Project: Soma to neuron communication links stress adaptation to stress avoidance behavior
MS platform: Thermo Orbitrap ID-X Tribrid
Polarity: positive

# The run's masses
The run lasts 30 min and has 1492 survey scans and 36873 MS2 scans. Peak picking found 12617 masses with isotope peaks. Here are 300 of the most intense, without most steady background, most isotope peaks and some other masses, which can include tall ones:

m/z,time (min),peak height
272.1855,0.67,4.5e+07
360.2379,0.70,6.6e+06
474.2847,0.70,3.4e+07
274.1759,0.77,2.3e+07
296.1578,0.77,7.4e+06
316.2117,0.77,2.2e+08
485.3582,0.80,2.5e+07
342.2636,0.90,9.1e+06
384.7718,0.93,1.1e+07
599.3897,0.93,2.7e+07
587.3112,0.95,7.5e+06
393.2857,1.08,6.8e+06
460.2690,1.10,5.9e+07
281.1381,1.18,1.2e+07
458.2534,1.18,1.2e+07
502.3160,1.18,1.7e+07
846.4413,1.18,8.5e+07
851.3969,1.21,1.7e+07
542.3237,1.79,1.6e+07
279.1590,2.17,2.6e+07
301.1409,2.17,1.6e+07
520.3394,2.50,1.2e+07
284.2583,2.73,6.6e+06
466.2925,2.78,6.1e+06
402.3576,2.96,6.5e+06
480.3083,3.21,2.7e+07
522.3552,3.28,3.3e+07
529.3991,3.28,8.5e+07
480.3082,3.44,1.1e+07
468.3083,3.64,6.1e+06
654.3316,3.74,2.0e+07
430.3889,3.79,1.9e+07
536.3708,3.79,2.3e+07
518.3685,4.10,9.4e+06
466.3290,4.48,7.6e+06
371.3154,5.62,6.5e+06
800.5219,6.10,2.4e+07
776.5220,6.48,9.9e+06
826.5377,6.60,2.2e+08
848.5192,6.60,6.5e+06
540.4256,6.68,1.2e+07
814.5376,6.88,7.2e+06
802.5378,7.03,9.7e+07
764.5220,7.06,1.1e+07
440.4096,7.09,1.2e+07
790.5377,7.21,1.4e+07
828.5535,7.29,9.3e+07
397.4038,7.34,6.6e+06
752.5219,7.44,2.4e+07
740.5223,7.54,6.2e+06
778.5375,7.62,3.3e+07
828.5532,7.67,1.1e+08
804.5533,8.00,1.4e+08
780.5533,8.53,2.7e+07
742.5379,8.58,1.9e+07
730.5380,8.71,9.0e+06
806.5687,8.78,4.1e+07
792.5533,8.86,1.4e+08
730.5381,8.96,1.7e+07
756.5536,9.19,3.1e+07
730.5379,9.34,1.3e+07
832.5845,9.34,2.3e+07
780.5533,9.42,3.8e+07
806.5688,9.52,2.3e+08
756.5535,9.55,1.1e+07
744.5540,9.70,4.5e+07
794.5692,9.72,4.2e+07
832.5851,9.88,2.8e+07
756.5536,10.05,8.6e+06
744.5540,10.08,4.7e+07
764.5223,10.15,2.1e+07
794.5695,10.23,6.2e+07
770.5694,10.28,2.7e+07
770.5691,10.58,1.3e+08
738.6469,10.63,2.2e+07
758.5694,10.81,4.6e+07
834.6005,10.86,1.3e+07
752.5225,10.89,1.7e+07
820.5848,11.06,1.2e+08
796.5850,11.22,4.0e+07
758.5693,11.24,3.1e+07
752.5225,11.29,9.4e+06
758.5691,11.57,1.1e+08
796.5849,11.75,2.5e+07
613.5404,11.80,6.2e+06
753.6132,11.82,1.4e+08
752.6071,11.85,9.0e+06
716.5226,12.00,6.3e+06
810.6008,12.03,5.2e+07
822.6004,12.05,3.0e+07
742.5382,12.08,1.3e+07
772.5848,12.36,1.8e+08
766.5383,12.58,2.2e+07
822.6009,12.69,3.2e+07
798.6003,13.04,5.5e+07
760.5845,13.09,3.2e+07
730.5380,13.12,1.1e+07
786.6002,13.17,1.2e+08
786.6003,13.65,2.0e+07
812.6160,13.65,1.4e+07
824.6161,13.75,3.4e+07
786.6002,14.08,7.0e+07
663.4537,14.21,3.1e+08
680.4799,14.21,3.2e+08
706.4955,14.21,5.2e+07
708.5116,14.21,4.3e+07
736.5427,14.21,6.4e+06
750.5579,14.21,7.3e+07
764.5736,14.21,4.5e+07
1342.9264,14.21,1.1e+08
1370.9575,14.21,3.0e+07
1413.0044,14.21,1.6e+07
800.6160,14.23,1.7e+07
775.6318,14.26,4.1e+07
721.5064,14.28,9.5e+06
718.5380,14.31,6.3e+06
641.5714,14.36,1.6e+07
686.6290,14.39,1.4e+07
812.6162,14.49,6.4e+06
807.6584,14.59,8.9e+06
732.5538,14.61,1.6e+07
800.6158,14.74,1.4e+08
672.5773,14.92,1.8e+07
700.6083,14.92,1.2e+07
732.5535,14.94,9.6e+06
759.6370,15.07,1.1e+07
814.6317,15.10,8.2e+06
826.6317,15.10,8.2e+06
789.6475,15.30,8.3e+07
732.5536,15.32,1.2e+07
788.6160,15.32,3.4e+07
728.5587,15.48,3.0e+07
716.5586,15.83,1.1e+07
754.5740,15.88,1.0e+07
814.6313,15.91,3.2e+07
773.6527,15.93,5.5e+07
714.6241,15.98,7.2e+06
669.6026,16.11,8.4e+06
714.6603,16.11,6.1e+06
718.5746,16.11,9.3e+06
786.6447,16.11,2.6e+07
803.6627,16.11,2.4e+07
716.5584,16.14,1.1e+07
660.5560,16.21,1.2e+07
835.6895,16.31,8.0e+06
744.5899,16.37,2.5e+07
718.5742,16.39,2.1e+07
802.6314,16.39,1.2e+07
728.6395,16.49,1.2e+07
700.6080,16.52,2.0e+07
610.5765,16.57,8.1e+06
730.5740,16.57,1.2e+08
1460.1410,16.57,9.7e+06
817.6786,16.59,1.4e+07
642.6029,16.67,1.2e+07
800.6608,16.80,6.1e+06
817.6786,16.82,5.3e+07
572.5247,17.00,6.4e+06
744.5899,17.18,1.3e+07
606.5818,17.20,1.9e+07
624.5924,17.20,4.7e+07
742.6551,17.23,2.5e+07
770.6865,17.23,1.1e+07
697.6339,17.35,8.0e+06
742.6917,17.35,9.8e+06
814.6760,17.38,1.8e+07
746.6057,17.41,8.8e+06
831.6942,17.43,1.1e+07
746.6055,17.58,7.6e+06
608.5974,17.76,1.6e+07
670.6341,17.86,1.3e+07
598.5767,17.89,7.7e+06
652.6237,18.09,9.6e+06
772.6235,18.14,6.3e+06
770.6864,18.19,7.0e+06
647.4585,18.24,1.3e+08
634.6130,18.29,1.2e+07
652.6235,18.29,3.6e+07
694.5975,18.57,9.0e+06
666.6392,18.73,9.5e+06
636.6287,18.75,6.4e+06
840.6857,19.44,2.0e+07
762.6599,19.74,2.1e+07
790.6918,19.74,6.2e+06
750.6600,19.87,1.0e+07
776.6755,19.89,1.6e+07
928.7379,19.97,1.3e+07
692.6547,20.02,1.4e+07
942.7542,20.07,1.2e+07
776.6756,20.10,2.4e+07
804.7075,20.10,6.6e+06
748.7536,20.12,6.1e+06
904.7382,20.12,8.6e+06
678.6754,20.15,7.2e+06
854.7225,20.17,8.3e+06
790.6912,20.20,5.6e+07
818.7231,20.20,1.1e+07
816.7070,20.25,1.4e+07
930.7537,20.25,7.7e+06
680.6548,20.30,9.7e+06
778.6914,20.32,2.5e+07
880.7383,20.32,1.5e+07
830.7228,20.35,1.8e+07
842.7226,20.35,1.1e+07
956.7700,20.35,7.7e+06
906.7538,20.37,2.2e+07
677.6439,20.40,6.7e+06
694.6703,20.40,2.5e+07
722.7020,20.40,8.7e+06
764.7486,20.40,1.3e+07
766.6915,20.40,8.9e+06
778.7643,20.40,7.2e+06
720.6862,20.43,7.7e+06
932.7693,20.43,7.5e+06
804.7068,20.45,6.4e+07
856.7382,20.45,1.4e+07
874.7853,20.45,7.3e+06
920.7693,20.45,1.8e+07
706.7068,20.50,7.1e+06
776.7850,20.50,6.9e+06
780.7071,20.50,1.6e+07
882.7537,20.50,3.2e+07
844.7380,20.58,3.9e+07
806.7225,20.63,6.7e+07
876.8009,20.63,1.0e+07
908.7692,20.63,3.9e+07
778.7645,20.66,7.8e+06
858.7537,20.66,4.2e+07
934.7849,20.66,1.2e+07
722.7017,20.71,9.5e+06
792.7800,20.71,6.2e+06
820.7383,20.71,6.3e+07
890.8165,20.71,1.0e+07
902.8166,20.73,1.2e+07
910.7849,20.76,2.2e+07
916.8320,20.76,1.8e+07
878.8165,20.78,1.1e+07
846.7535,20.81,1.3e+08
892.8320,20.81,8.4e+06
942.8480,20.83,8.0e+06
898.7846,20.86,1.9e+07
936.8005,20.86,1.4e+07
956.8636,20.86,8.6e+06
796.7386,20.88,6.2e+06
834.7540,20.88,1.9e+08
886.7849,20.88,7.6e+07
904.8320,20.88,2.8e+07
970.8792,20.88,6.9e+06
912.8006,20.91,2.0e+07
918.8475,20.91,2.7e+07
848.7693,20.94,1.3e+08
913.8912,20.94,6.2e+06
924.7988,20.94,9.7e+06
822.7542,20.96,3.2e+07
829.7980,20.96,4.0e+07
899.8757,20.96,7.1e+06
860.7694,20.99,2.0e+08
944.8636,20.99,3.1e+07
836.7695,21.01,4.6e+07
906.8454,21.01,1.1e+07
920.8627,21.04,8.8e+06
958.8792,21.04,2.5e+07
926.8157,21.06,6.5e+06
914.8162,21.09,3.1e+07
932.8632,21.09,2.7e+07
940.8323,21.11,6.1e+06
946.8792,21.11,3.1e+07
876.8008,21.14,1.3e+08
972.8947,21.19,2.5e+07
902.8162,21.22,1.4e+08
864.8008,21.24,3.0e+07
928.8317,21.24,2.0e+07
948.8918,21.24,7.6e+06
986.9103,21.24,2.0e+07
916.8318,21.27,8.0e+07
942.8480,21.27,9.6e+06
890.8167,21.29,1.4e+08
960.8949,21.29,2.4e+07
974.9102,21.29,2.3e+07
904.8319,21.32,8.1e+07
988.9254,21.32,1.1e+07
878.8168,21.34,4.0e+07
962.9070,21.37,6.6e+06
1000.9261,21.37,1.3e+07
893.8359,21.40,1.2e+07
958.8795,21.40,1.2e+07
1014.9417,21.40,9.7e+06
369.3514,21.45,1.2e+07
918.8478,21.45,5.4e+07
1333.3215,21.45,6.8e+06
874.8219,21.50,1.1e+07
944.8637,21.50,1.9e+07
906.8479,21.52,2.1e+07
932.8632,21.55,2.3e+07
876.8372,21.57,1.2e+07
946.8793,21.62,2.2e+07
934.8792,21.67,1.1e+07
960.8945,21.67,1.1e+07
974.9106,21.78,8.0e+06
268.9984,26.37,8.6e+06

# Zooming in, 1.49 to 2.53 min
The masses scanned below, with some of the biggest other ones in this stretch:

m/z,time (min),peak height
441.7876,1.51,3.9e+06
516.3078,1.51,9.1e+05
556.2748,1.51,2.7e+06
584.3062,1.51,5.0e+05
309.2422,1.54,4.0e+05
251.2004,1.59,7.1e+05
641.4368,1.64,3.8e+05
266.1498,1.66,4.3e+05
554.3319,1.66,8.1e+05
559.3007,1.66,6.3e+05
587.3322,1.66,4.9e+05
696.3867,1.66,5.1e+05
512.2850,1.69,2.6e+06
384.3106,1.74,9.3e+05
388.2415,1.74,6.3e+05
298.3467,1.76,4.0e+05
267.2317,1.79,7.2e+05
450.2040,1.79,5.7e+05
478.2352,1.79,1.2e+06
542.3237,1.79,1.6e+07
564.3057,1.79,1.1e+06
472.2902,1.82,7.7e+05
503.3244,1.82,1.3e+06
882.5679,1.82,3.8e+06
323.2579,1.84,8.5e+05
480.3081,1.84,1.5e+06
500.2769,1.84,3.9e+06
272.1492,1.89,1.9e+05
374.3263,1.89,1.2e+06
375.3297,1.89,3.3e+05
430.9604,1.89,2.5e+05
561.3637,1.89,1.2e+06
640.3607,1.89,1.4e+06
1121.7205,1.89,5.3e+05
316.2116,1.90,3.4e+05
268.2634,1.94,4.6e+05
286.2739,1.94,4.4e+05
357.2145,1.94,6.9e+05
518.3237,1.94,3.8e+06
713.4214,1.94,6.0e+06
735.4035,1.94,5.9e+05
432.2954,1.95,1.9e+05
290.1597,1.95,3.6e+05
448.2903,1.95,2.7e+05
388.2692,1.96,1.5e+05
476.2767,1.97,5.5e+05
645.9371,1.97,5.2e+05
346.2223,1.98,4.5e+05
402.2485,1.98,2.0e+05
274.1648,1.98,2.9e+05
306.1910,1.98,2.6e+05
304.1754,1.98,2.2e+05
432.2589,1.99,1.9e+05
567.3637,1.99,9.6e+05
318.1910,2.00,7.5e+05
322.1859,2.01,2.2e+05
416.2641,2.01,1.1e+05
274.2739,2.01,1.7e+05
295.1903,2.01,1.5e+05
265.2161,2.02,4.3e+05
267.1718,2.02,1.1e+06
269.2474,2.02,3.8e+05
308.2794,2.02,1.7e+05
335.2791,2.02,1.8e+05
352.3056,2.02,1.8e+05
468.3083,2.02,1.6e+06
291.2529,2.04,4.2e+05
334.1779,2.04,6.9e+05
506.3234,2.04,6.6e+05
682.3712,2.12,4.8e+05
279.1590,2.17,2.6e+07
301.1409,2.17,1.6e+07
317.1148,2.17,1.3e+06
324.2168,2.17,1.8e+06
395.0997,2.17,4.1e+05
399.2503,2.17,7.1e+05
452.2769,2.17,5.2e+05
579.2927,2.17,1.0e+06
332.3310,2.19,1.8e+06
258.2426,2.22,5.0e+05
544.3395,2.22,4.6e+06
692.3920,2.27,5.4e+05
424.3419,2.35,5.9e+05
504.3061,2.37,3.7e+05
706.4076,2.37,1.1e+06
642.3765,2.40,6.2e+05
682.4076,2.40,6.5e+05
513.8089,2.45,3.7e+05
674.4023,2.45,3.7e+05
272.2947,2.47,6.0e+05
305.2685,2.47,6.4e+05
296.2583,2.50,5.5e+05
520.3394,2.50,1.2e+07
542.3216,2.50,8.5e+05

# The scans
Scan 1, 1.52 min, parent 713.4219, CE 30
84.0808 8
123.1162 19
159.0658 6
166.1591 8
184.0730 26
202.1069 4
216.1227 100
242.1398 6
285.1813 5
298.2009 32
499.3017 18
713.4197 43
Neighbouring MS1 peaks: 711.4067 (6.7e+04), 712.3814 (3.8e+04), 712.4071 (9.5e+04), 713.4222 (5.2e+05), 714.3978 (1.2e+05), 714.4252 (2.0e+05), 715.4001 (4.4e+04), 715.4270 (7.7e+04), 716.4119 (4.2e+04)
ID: Low-mass fragments fit 166.1591 C11H20N+, 159.0658 C8H7N4+, 123.1162 C9H15+, 84.0808 C5H10N+. No formula scored well. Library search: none.

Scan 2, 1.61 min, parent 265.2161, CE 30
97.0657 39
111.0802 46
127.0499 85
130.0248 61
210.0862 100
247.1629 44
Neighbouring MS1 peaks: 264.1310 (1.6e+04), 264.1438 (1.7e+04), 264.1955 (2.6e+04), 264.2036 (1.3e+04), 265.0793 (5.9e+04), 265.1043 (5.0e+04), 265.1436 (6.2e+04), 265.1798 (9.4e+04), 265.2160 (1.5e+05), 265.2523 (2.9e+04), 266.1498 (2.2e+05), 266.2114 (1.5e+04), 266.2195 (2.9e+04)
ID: Best ion formula, uncertain: C17H29O2+. A better scan would help confirm this. Much of the strong signal is not assigned to this ion. The spectrum may be mixed.

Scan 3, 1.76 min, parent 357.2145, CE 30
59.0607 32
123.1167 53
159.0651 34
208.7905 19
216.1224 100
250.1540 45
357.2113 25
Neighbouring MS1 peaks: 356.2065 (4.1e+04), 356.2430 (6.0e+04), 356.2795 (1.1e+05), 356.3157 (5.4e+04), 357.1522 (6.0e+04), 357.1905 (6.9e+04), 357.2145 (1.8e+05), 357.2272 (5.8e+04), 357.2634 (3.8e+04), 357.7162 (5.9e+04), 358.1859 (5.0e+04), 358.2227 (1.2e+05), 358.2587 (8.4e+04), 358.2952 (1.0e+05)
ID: Low-mass fragments fit 123.1167 C9H15+, 59.0607 C2H7N2+. No formula scored well. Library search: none. The spectrum may be mixed.

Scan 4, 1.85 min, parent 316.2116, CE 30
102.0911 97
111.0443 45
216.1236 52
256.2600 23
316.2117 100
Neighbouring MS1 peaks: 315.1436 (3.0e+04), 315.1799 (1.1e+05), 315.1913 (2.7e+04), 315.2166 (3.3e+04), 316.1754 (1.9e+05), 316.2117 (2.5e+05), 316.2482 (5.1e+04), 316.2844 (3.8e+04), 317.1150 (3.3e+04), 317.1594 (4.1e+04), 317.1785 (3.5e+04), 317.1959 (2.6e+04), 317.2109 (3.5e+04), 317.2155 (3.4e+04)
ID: Composition C16H30NO5+; not identified further. Confidence 0.92.
Structure candidates for C16H29NO5 [M+H]+, most likely first:
  COC(=O)CCC(=O)OCCN1C(C)(C)CC(O)CC1(C)C (0.37)
  something else (0.63)

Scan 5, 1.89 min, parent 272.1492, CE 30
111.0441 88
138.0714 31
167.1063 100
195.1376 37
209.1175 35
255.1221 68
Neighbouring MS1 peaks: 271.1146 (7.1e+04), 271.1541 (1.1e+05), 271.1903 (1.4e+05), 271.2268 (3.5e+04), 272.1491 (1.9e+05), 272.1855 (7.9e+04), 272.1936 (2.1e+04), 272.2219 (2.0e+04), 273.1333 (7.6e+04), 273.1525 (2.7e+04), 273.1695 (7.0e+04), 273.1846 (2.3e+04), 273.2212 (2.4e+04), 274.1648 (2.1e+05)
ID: Peaks explained: 255.1221 C13H19O5+, 195.1376 C12H19O2+, 167.1063 C10H15O2+, 111.0441 C6H7O2+. Composition C13H22NO5+; not identified further. Confidence 0.99.

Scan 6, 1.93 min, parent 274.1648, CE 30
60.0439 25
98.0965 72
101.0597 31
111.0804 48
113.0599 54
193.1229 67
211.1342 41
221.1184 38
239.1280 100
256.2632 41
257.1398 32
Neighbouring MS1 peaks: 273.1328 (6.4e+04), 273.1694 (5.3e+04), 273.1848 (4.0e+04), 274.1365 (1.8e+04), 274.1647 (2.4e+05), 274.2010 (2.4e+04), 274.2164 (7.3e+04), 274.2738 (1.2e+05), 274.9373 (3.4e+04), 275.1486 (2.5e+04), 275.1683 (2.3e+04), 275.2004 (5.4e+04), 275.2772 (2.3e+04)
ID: Composition C13H24NO5+; not identified further. Confidence 0.99.

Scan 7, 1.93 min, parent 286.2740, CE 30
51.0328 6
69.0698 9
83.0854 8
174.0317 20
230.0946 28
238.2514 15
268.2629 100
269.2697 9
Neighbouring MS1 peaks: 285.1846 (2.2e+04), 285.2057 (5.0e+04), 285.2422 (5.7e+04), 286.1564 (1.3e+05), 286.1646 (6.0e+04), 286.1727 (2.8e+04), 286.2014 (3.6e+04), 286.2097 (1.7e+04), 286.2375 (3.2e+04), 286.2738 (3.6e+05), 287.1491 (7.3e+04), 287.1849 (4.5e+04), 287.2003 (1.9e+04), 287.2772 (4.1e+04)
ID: Ion C17H36NO2+, likely [M+H]+ of C17H35NO2; structure open. Confidence 0.96.

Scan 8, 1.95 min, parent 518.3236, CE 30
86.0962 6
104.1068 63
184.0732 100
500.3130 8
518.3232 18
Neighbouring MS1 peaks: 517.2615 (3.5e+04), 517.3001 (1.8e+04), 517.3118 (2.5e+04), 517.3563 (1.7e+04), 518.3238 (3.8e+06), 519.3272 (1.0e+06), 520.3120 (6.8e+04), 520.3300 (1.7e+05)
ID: Level 3: LPC 18:3 | C26H48NO7P | [M+H]+. Double-bond position and branching are not determined.

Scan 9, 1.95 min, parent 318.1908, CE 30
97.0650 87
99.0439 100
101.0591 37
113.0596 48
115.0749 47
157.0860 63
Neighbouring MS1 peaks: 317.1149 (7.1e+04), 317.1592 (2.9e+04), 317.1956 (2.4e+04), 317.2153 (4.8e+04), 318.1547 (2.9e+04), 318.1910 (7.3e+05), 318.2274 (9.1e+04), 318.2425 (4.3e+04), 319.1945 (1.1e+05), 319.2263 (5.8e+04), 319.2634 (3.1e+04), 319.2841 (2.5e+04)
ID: Fragments: 157.0860 C8H13O3+, 115.0749 C6H11O2+, 113.0596 C6H9O2+, 101.0591 C5H9O2+, 99.0439 C5H7O2+, 97.0650 C6H9O+. Ion C15H28NO6+, likely [M+NH4]+ of C15H24O6; structure open. Confidence 0.91.

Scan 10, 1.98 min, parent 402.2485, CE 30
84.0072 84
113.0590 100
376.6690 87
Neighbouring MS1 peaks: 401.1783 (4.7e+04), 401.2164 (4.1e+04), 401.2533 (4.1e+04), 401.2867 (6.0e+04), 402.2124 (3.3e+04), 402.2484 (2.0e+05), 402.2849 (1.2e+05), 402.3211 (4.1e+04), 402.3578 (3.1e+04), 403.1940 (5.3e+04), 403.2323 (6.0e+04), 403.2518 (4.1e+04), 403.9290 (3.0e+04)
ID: Best ion formula, uncertain: C20H36NO7+. Confidence 0.52. The spectrum may be mixed.

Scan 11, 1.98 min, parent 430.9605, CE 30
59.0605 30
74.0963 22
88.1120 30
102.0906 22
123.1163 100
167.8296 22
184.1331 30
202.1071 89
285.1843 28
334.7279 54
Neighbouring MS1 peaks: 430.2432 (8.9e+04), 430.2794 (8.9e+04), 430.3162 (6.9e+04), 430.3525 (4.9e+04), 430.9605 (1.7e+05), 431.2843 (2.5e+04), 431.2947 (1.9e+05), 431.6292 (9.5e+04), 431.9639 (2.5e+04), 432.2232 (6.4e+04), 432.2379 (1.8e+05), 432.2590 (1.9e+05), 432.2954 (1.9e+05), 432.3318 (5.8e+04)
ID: Low-mass fragments fit 123.1163 C9H15+, 88.1120 C5H14N+, 74.0963 C4H12N+, 59.0605 C2H7N2+. No formula scored well. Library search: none. The spectrum may be mixed.

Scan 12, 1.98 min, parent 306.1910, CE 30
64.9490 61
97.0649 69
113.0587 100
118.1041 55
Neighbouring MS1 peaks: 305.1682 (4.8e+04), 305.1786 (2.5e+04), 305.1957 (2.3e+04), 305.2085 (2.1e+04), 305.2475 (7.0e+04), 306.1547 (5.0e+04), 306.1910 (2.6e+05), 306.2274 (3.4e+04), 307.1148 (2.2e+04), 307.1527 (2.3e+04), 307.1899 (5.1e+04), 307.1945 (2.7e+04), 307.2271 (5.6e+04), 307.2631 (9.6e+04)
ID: Fragment formulas: 113.0587 C6H9O2+, 97.0649 C6H9O+. Best ion formula, uncertain: C14H28NO6+. Confidence 0.71.

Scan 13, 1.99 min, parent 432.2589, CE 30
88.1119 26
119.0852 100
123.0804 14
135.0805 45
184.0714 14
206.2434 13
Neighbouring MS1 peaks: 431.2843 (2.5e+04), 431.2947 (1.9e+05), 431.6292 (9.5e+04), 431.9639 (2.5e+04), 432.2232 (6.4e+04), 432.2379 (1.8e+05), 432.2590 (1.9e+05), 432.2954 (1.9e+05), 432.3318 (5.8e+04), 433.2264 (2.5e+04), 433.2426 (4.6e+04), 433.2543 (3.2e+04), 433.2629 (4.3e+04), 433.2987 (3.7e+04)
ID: Low-mass fragments fit 135.0805 C9H11O+, 123.0804 C8H11O+, 119.0852 C9H11+, 88.1119 C5H14N+. Formula candidates: C21H38NO8+, score 0.85. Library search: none. The spectrum may be mixed.

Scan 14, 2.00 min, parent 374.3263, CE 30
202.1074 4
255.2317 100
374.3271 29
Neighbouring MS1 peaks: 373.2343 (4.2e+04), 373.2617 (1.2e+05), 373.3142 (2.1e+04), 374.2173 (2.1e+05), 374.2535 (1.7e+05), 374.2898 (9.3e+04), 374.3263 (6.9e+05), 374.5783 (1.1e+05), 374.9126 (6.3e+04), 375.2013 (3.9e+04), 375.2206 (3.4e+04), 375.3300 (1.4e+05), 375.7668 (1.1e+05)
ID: Best ion formula, uncertain: C21H44NO4+. Confidence 0.87.

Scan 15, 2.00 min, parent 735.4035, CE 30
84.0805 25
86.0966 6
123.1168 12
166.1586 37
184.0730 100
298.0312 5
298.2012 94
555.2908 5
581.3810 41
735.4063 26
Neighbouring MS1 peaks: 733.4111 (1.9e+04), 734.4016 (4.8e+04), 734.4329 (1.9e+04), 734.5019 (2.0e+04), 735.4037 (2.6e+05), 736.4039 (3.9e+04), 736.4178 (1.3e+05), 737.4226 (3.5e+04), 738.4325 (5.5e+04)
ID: Low-mass fragments fit 166.1586 C11H20N+, 123.1168 C9H15+, 86.0966 C5H12N+, 84.0805 C5H10N+. Often a marker: 84.0805 (lysine or pipecolate immonium); isomers are possible. Formula candidates: C36H60N2NaO12+, score 0.10. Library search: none.

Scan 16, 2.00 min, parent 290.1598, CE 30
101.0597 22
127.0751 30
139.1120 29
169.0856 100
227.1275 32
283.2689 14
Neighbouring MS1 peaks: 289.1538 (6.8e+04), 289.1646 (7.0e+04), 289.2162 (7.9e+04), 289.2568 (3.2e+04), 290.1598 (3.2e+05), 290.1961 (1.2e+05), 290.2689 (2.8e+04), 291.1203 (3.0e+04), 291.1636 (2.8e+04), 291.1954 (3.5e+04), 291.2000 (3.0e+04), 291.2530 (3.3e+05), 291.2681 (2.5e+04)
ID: Assigned product ions: 227.1275 C12H19O4+, 169.0856 C9H13O3+, 127.0751 C7H11O2+. Ion C13H24NO6+, likely [M+NH4]+ of C13H20O6; structure open. Confidence 0.83.

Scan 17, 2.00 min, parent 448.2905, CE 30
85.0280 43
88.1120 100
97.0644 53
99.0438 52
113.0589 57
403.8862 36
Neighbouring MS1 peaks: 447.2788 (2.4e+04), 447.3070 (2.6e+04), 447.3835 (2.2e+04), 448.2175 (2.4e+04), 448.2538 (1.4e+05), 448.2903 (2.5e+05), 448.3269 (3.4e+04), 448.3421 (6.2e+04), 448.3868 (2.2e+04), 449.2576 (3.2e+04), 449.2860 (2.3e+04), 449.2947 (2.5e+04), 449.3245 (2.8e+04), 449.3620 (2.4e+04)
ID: Fragment formulas: 113.0589 C6H9O2+, 99.0438 C5H7O2+, 97.0644 C6H9O+, 88.1120 C5H14N+, 85.0280 C4H5O2+. Best ion formula, uncertain: C22H42NO8+. Confidence 0.51. The spectrum may be mixed.

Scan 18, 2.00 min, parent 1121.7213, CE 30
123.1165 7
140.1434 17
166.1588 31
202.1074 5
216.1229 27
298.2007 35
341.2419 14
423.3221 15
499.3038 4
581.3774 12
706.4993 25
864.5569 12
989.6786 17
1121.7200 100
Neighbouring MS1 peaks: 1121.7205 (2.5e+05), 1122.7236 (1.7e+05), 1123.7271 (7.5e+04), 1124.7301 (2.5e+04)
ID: Losses from the precursor: C5H8O4 to 989.6786. Low-mass fragments fit 166.1588 C11H20N+, 140.1434 C9H18N+, 123.1165 C9H15+. No formula scored well. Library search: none.

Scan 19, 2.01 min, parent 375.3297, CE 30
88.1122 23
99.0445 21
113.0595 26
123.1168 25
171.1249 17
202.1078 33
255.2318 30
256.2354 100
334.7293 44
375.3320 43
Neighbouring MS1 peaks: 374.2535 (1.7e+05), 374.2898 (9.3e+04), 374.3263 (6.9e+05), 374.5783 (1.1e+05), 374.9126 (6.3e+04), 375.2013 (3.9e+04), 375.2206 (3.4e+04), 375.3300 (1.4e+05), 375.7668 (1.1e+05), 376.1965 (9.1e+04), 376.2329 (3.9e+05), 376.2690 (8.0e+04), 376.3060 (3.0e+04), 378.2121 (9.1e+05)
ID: Composition C21H44NO4+; not identified further. What was isolated is the M+1 isotope of that ion. The spectrum may be mixed.

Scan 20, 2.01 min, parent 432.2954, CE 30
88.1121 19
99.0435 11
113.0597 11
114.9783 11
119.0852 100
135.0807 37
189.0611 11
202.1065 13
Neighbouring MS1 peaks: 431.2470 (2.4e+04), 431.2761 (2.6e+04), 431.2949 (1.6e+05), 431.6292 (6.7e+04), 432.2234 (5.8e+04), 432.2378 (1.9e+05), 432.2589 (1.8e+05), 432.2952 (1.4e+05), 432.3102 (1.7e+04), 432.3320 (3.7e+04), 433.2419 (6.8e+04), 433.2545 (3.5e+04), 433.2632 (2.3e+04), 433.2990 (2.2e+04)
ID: Formula candidates: C22H42NO7+, score 0.88. If C22H42NO7+: assigned ions: 202.1065 C9H16NO4+, 135.0807 C9H11O+, 119.0852 C9H11+, 88.1121 C5H14N+. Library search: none. The spectrum may be mixed.

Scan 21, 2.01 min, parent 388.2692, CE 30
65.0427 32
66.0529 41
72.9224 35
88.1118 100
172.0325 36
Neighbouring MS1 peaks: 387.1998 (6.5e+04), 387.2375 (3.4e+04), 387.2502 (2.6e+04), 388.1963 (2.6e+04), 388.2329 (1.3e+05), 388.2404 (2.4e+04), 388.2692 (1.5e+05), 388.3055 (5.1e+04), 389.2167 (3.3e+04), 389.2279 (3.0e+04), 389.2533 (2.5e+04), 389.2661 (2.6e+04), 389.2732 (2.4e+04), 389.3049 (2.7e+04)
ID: Best ion formula, uncertain: C20H38NO6+. Much of the strong signal is not assigned to this ion. The spectrum may be mixed.

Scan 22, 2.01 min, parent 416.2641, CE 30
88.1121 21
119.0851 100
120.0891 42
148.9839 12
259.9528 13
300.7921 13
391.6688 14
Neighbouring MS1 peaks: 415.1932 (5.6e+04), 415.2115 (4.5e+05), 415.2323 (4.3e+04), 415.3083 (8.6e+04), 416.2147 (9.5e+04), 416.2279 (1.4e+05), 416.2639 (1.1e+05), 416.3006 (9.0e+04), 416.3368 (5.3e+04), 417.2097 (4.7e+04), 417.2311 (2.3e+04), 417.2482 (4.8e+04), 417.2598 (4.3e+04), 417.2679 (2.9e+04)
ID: Low-mass fragments fit 119.0851 C9H11+, 88.1121 C5H14N+. No formula scored well. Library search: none. The spectrum may be mixed.

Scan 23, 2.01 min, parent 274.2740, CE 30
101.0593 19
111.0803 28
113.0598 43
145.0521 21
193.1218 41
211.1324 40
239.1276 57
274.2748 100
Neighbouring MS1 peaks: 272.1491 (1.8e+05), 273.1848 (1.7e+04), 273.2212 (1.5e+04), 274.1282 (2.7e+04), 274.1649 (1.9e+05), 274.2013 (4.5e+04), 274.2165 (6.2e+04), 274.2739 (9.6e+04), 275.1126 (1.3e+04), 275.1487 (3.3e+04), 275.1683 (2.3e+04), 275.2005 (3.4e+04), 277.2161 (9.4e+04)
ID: Best ion formula, uncertain: C16H36NO2+. The spectrum may be mixed.

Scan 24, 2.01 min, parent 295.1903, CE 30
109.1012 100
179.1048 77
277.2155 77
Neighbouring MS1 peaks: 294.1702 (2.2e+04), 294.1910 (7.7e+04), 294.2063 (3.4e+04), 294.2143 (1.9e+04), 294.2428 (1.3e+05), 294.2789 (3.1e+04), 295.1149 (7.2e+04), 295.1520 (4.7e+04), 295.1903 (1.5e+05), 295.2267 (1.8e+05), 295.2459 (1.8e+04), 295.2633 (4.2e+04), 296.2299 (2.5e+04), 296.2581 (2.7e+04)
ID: Best ion formula, uncertain: C17H27O4+. The spectrum may be mixed.

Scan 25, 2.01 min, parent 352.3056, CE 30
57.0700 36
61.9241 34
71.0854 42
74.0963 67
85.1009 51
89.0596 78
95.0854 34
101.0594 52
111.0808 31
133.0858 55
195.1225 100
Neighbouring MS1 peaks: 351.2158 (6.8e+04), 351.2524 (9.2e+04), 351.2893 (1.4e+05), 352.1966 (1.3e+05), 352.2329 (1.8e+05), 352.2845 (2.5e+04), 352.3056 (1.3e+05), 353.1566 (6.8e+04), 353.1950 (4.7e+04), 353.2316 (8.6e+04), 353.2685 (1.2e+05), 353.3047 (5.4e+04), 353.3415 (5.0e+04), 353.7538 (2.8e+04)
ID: Composition C18H42NO5+; not identified further. Confidence 0.99.

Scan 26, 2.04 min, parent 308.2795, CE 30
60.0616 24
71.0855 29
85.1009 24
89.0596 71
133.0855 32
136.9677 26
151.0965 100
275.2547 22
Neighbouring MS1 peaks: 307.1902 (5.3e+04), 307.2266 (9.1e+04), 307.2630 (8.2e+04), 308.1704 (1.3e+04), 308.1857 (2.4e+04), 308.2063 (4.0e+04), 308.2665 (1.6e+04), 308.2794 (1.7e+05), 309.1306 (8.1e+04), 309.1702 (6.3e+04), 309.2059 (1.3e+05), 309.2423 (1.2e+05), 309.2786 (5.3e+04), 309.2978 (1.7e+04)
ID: Ion C16H38NO4+, likely [M+NH4]+ of C16H34O4; structure open. Confidence 0.92. Likely class: Organooxygen compounds.
Structure candidates for C16H34O4 [M+NH4]+, most likely first:
  2-[2-(2-decoxyethoxy)ethoxy]ethanol, CCCCCCCCCCOCCOCCOCCO (0.46)
  2-[2-(2-decan-2-yloxyethoxy)ethoxy]ethanol, CCCCCCCCC(C)OCCOCCOCCO (0.14)
  something else (0.40)

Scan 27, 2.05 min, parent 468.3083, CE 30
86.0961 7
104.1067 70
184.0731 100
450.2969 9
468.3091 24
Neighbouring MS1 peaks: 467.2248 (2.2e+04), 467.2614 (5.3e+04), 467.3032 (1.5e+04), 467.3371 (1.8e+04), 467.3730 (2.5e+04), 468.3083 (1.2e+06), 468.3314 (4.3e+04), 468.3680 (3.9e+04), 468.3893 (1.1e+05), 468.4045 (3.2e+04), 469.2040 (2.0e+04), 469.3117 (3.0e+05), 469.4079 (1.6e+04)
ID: LPC 14:0, C22H46NO7P, [M+H]+; lysophosphatidylcholine by its class-specific fragments. Branching and the place of the chain on the backbone are not determined.

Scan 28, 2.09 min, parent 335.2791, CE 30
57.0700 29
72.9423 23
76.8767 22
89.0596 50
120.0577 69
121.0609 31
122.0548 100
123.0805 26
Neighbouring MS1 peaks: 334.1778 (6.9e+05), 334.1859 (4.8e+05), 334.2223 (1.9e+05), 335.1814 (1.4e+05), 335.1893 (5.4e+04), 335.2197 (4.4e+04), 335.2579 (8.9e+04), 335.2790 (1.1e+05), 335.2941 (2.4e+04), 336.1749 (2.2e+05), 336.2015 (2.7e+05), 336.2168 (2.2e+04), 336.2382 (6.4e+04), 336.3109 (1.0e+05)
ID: Best ion formula, uncertain: C18H39O5+. A better scan would help confirm this. The spectrum may be mixed.

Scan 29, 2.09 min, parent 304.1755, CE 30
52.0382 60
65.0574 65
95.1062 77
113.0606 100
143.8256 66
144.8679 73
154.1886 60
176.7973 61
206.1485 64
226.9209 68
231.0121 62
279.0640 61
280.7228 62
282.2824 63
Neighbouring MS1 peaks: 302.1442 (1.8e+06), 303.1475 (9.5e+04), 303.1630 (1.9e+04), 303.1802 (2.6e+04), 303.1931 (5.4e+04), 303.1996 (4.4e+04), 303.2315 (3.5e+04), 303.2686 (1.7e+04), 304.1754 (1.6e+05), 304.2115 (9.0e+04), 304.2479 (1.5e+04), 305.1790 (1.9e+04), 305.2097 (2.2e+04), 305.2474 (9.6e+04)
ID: Best ion formula, uncertain: C14H26NO6+. A better scan would help confirm this. Much of the strong signal is not assigned to this ion.

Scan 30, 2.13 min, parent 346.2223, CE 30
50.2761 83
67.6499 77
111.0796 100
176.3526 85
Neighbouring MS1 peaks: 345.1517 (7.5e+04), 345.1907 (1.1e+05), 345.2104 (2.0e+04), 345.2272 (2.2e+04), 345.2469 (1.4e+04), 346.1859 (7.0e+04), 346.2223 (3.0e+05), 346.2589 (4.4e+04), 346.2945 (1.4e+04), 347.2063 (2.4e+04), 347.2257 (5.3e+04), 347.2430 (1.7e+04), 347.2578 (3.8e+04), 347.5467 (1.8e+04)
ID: Composition C17H32NO6+; not identified further. A better scan would help confirm this. Much of the strong signal is not assigned to this ion.

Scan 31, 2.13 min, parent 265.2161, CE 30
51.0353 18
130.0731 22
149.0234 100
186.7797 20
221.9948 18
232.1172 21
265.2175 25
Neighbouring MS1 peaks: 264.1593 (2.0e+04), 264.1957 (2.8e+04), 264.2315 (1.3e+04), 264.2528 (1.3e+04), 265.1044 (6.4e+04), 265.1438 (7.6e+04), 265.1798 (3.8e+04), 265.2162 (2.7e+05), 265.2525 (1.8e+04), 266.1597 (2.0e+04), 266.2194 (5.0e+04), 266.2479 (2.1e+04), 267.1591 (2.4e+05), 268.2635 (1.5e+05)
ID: Best ion formula, uncertain: C17H29O2+. A better scan would help confirm this. Much of the strong signal is not assigned to this ion.

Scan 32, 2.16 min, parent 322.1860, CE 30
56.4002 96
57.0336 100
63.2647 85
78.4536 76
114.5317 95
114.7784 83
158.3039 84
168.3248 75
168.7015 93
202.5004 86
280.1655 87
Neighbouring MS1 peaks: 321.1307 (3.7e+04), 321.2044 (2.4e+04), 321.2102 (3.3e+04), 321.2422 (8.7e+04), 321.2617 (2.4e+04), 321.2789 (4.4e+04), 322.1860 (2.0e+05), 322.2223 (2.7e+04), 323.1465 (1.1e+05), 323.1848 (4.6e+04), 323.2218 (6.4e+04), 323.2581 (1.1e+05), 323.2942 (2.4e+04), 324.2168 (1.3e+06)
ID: Best ion formula, uncertain: C14H28NO7+. A better scan would help confirm this. Much of the strong signal is not assigned to this ion.

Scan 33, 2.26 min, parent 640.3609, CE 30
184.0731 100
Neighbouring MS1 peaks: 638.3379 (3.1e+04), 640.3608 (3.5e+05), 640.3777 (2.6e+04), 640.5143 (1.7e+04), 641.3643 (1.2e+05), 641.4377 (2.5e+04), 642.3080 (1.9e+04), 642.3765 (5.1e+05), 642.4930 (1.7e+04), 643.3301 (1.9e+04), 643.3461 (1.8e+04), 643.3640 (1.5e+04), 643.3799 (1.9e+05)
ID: Formula candidates: C33H55NO9P+, score 0.77. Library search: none.

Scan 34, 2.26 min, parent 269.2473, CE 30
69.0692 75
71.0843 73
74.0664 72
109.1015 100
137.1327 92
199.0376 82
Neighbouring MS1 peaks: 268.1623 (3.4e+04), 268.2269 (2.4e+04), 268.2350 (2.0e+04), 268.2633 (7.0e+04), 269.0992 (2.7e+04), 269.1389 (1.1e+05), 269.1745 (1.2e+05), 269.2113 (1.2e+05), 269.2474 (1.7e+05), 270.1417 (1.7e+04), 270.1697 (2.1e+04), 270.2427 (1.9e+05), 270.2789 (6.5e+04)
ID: Assigned ions: 137.1327 C10H17+, 109.1015 C8H13+, 69.0692 C5H9+. Best ion formula, uncertain: C17H33O2+. Confidence 0.73. The spectrum may be mixed.
Structure candidates for C17H32O2 [M+H]+, most likely first:
  [(Z)-7-methyltetradec-1-enyl] acetate, CCCCCCCC(C)CCCCC=COC(C)=O (0.20)
  something else (0.80)

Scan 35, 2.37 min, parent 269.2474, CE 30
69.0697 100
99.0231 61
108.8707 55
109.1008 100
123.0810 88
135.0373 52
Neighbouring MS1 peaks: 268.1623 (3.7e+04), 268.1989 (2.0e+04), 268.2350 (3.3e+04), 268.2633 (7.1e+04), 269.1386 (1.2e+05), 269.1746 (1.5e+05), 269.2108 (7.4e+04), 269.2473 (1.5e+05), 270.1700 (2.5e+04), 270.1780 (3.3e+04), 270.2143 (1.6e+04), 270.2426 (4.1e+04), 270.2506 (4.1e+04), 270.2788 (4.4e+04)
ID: Best ion formula, uncertain: C17H33O2+. Confidence 0.86. The spectrum may be mixed.
Structure candidates for C17H32O2 [M+H]+, most likely first:
  12Z-Pentadecenyl acetate, CCC=CCCCCCCCCCCCOC(C)=O (0.12)
  2-(3,3,5-trimethylcyclohexyl)oxycyclooctan-1-ol, CC1CC(OC2CCCCCCC2O)CC(C)(C)C1 (0.05)
  something else (0.83)

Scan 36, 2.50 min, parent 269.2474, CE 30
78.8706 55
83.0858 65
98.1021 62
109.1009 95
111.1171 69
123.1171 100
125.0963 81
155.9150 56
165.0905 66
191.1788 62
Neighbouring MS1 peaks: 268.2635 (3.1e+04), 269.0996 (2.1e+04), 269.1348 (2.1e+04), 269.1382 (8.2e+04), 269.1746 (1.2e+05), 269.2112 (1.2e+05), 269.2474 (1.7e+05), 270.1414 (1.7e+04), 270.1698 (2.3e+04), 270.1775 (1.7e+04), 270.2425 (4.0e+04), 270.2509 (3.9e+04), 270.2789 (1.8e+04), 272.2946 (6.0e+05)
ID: Assigned product ions: 125.0963 C8H13O+, 123.1171 C9H15+, 109.1009 C8H13+. Best ion formula, uncertain: C17H33O2+. Confidence 0.87. The spectrum may be mixed.

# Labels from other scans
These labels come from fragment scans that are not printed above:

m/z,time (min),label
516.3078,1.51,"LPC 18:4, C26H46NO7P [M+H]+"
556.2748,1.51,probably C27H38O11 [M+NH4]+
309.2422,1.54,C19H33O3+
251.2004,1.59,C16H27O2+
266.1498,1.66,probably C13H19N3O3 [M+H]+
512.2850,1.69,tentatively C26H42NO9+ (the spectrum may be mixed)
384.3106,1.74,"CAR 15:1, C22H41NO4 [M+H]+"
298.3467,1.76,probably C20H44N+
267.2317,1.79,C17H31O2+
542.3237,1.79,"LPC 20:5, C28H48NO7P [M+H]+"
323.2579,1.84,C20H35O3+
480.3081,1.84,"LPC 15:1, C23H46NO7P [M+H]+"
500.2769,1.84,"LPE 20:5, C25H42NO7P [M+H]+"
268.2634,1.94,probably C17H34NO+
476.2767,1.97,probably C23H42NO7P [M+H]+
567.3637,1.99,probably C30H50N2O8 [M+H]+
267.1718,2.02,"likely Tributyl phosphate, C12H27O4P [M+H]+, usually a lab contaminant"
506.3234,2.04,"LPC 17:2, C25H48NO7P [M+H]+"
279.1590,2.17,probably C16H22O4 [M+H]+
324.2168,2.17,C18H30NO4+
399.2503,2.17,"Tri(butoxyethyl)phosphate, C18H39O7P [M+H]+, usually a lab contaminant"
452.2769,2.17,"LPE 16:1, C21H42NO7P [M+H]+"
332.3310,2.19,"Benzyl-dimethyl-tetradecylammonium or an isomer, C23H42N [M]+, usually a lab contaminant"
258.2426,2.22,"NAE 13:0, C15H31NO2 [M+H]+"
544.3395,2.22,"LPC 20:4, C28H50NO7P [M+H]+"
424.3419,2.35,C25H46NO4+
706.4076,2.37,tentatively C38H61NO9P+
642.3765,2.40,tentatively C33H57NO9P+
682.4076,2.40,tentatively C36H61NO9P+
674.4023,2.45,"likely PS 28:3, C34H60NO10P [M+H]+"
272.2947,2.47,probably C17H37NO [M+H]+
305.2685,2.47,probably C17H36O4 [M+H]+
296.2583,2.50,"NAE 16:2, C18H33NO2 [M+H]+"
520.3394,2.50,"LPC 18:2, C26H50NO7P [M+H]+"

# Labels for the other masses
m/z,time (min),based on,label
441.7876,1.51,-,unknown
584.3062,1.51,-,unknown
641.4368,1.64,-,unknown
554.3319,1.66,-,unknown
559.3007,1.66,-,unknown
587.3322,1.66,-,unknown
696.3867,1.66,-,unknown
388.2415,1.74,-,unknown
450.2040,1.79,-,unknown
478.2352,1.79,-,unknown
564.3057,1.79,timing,probably [M+Na]+ of the molecule that gives 542.3237 (LPC 20:5)
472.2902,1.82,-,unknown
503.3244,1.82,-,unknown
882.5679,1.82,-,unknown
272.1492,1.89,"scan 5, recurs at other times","C13H22NO5+ (perhaps background, or a peak's tail)"
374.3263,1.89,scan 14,tentatively C21H44NO4+
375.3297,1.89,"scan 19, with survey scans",probably an isotope peak of 374.3263
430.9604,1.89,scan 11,unknown
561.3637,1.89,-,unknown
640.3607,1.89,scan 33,unknown
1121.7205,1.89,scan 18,unknown
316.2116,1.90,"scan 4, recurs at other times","C16H30NO5+ (perhaps background, or a peak's tail)"
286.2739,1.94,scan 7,probably C17H35NO2 [M+H]+
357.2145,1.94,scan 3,unknown
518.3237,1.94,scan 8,"LPC 18:3, C26H48NO7P [M+H]+"
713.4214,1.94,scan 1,unknown
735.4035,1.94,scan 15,unknown
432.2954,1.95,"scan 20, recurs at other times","unknown (perhaps background, or a peak's tail)"
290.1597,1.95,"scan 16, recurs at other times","probably C13H20O6 [M+NH4]+ (perhaps background, or a peak's tail)"
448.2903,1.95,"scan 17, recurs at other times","tentatively C22H42NO8+ (the spectrum may be mixed) (perhaps background, or a peak's tail)"
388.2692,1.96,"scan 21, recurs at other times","tentatively C20H38NO6+ (the spectrum may be mixed) (perhaps background, or a peak's tail)"
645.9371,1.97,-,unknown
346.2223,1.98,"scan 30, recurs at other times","probably C17H32NO6+ (the spectrum may be mixed) (perhaps background, or a peak's tail)"
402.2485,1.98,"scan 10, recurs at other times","tentatively C20H36NO7+ (the spectrum may be mixed) (perhaps background, or a peak's tail)"
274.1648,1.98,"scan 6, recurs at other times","C13H24NO5+ (perhaps background, or a peak's tail)"
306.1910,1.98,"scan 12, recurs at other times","tentatively C14H28NO6+ (perhaps background, or a peak's tail)"
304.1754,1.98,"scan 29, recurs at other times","tentatively C14H26NO6+ (the spectrum may be mixed) (perhaps background, or a peak's tail)"
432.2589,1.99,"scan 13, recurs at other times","unknown (perhaps background, or a peak's tail)"
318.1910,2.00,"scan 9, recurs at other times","probably C15H24O6 [M+NH4]+ (perhaps background, or a peak's tail)"
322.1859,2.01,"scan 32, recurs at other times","tentatively C14H28NO7+ (the spectrum may be mixed) (perhaps background, or a peak's tail)"
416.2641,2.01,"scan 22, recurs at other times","unknown (perhaps background, or a peak's tail)"
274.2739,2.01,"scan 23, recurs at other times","tentatively C16H36NO2+ (the spectrum may be mixed) (perhaps background, or a peak's tail)"
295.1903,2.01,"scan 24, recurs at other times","tentatively C17H27O4+ (the spectrum may be mixed) (perhaps background, or a peak's tail)"
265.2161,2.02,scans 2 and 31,tentatively C17H29O2+ (the spectrum may be mixed)
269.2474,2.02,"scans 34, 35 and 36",tentatively C17H33O2+ (the spectrum may be mixed)
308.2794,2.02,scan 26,probably C16H34O4 [M+NH4]+
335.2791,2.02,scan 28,tentatively C18H39O5+ (the spectrum may be mixed)
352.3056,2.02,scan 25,C18H42NO5+
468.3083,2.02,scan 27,"LPC 14:0, C22H46NO7P [M+H]+"
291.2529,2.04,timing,probably [M+H]+ of the molecule that gives 308.2794 (C16H34O4)
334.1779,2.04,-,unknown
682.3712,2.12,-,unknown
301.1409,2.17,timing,probably [M+Na]+ of the molecule that gives 279.1590 (C16H22O4)
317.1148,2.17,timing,probably [M+K]+ of the molecule that gives 279.1590 (C16H22O4)
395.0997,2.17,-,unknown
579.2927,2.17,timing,probably [2M+Na]+ of the molecule that gives 279.1590 (C16H22O4)
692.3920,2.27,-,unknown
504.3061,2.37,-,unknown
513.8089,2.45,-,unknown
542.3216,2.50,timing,probably [M+Na]+ of the molecule that gives 520.3394 (LPC 18:2)

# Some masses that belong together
- At 1.79 min, 2 masses probably come from one molecule, LPC 20:5 (C28H48NO7P): 542.3237 [M+H]+ and 564.3057 [M+Na]+.
- At 2.02 min, 2 masses probably come from one molecule, C16H34O4: 308.2794 [M+NH4]+ and 291.2529 [M+H]+.
- At 2.17 min, 4 masses probably come from one molecule, C16H22O4: 279.1590 [M+H]+, 301.1409 [M+Na]+, 317.1148 [M+K]+ and 579.2927 [2M+Na]+.
- At 2.50 min, 2 masses probably come from one molecule, LPC 18:2 (C26H50NO7P): 520.3394 [M+H]+ and 542.3216 [M+Na]+.